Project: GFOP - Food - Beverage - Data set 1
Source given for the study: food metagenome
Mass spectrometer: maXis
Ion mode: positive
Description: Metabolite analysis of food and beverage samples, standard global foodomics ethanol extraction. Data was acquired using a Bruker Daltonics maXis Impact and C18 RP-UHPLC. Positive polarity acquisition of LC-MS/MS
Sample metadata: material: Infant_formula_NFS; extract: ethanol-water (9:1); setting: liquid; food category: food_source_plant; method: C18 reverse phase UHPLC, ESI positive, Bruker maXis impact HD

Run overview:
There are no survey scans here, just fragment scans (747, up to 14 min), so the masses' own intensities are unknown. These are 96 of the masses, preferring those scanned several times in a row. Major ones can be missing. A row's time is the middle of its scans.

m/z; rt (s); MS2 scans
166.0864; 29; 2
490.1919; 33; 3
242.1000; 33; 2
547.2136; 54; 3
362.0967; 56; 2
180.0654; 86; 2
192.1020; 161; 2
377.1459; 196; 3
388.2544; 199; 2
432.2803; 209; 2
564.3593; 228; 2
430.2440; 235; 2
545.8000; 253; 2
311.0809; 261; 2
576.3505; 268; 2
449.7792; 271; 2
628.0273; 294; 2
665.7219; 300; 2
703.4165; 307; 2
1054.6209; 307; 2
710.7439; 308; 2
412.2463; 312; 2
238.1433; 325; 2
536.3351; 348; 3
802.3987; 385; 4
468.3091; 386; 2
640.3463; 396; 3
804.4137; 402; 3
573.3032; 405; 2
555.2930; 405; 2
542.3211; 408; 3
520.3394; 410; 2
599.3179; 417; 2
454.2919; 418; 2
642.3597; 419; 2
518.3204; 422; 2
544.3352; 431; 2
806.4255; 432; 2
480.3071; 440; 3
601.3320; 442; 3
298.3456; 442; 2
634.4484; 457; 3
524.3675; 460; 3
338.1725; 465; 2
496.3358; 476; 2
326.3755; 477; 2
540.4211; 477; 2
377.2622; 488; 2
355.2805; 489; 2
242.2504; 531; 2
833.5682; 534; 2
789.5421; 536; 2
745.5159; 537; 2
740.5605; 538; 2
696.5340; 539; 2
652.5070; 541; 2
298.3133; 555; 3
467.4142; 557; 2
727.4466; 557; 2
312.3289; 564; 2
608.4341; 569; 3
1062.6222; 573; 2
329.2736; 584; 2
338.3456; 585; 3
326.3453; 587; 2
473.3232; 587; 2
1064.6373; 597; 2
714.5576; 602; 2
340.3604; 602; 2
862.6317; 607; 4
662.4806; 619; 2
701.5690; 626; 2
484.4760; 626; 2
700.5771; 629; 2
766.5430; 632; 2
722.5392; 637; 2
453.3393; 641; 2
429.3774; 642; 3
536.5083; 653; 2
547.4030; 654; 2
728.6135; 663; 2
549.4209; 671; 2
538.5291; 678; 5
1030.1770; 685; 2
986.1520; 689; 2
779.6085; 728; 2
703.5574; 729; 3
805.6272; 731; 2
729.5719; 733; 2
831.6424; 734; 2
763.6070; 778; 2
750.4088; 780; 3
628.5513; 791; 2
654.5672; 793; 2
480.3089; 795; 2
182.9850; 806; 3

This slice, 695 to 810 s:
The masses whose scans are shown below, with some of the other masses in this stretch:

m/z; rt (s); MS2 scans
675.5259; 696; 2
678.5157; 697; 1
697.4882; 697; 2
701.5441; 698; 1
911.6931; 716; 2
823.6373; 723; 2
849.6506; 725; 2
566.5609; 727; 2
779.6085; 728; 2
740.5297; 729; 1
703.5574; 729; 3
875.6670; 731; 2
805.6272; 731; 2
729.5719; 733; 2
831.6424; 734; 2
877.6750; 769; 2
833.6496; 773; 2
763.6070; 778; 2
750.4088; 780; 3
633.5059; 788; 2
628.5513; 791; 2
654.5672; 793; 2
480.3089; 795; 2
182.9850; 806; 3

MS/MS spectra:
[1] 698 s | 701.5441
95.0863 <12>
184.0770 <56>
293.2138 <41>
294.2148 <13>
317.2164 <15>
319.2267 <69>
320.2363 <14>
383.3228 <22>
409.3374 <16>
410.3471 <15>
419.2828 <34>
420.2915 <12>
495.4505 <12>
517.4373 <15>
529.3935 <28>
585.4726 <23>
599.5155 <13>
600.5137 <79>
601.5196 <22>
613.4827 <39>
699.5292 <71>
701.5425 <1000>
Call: Fragments with one fitting formula: 95.0863 C7H11+.

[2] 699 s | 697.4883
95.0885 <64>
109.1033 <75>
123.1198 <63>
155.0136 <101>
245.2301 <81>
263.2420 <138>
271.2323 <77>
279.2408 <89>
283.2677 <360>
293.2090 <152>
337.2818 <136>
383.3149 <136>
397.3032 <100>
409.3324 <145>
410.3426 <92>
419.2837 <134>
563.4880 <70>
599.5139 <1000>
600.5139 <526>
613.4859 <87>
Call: Best ion formula, uncertain: C36H71N2NaO7P+. Estimated probability 0.56.
Peaks: 279.2408 C15H32N2NaO+ | 383.3149 C21H44NaO4+ | 397.3032 C20H42N2NaO4+ | 599.5139 C36H68N2NaO3+ (loss of H3PO4) | 600.5139 C35H71NO4P+ (loss of CNNaO3)

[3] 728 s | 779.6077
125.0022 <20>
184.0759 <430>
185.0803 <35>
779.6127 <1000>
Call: A weak lead: SM 40:5;O2, C45H83N2O6P, [M+H]+. Estimated probability 0.65.
Peaks: 184.0759 C12H10NO+ | 779.6127 C45H84N2O6P+ precursor

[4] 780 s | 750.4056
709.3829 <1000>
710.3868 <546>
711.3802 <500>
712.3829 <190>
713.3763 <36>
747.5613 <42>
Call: Ranked ion formulas (unconfirmed): C37H61NNaO13+, score 0.11.

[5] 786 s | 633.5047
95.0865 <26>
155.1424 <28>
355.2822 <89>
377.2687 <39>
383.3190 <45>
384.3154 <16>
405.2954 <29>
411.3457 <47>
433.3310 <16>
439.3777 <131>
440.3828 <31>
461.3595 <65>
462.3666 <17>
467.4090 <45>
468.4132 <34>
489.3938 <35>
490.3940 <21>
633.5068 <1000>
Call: Best ion formula, uncertain: C37H70NaO6+.
Peaks: 95.0865 C7H11+ | 355.2822 C19H40NaO4+ | 377.2687 C21H38NaO4+ | 411.3457 C23H48NaO4+ | 433.3310 C25H46NaO4+ | 461.3595 C27H50NaO4+ (loss of C10H20O2) | 489.3938 C29H54NaO4+ (loss of C8H16O2) | 633.5068 C37H70NaO6+ precursor

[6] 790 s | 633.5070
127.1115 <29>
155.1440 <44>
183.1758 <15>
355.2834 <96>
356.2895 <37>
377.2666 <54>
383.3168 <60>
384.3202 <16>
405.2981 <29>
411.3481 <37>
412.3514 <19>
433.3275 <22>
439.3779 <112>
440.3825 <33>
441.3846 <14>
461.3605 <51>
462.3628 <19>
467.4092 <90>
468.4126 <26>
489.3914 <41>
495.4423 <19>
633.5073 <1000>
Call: Best ion formula, uncertain: C37H70NaO6+.
Peaks: 127.1115 C8H15O+ | 155.1440 C10H19O+ | 183.1758 C12H23O+ | 355.2834 C19H40NaO4+ | 377.2666 C21H38NaO4+ | 383.3168 C23H43O4+ | 405.2981 C23H42NaO4+ | 461.3605 C27H50NaO4+ (loss of C10H20O2) | 489.3914 C29H54NaO4+ (loss of C8H16O2) | 633.5073 C37H70NaO6+ precursor

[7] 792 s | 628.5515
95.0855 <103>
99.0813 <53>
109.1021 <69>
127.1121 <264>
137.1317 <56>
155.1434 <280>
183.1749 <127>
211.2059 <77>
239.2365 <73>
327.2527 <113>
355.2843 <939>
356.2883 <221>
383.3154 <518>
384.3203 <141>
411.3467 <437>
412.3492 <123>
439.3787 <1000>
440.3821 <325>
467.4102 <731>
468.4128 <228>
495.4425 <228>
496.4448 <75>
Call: triacylglycerol; TG 34:0; C37H70O6; [M+NH4]+.
Peaks: 95.0855 C7H11+ | 99.0813 C6H11O+ | 109.1021 C8H13+ | 127.1121 C8H15O+ | 155.1434 C10H19O+ | 183.1749 C12H23O+ | 211.2059 C14H27O+ | 327.2527 C19H35O4+ | 355.2843 C21H39O4+ | 383.3154 C23H43O4+ | 411.3467 C25H47O4+ | 439.3787 C27H51O4+ (loss of C10H23NO2) | 467.4102 C29H55O4+ (loss of C8H19NO2) | 495.4425 C31H59O4+ (loss of C6H15NO2)

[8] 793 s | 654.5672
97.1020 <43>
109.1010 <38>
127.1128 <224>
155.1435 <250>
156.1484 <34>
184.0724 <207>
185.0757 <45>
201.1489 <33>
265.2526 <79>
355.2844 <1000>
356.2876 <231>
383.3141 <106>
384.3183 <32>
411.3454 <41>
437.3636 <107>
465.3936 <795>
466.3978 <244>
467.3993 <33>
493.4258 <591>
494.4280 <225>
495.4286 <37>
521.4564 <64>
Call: triacylglycerol; TG 36:1; C39H72O6; [M+NH4]+.
Peaks: 97.1020 C7H13+ | 127.1128 C8H15O+ | 155.1435 C10H19O+ | 265.2526 C18H33O+ | 355.2844 C21H39O4+ | 437.3636 C27H49O4+ | 465.3936 C29H53O4+ (loss of C10H23NO2) | 493.4258 C31H57O4+ (loss of C8H19NO2) | 521.4564 C33H61O4+ (loss of C6H15NO2)

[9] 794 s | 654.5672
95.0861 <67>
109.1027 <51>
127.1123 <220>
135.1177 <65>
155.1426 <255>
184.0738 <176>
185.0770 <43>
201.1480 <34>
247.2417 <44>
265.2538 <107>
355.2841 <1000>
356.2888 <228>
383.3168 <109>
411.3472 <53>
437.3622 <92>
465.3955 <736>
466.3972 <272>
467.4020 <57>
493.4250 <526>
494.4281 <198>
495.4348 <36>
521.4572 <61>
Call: Lipid: TG 36:1 (C39H72O6, [M+NH4]+).
Peaks: 95.0861 C7H11+ | 127.1123 C8H15O+ | 135.1177 C10H15+ | 247.2417 C18H31+ | 265.2538 C18H33O+ | 355.2841 C21H39O4+ | 383.3168 C23H43O4+ | 411.3472 C25H47O4+ | 437.3622 C27H49O4+ | 465.3955 C29H53O4+ (loss of C10H23NO2) | 493.4250 C31H57O4+ (loss of C8H19NO2) | 521.4572 C33H61O4+ (loss of C6H15NO2)

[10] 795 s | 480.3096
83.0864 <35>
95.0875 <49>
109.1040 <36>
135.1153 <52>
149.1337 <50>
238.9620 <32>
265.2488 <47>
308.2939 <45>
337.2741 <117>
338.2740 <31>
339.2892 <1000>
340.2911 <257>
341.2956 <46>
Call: Level 3: LPE 18:1 | C23H46NO7P | [M+H]+. The chain is known only by its carbons and double bonds.
Peaks: 149.1337 C11H17+ | 337.2741 C21H37O3+ | 339.2892 C21H39O3+ (loss of C2H8NO4P)

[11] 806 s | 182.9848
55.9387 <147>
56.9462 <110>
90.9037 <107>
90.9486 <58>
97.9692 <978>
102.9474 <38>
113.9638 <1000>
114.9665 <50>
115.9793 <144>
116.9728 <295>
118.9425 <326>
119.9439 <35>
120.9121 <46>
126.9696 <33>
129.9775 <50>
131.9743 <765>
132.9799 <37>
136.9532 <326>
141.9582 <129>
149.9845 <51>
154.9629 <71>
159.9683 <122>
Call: Likely inorganic or metal-containing ion. Estimated probability 0.80.

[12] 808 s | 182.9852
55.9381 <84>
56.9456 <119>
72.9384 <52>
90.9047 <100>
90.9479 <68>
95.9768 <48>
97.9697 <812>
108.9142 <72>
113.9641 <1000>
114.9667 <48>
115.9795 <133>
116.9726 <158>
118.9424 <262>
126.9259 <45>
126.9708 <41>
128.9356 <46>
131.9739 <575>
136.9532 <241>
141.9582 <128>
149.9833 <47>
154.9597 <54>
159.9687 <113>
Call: Likely inorganic or metal-containing ion. Estimated probability 0.80.

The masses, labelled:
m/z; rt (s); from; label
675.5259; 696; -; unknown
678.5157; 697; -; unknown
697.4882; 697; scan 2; tentatively C36H71N2NaO7P+
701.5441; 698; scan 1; unknown
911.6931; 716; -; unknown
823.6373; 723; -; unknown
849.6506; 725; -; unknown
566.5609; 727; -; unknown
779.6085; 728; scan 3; tentatively SM 40:5;O2, C45H83N2O6P [M+H]+
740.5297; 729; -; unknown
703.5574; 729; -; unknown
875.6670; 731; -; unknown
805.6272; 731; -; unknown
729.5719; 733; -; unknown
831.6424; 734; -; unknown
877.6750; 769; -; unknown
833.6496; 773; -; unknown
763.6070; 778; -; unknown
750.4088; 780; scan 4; unknown
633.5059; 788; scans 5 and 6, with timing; probably [M+Na]+ of the molecule that gives 628.5513 (TG 34:0)
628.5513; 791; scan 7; TG 34:0, C37H70O6 [M+NH4]+
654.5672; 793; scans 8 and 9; TG 36:1, C39H72O6 [M+NH4]+
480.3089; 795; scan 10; LPE 18:1, C23H46NO7P [M+H]+
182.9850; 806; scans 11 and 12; probably an inorganic or metal-containing ion

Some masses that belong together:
- At 791 s, 2 masses probably come from one molecule, TG 34:0 (C37H70O6): 628.5513 [M+NH4]+ and 633.5059 [M+Na]+.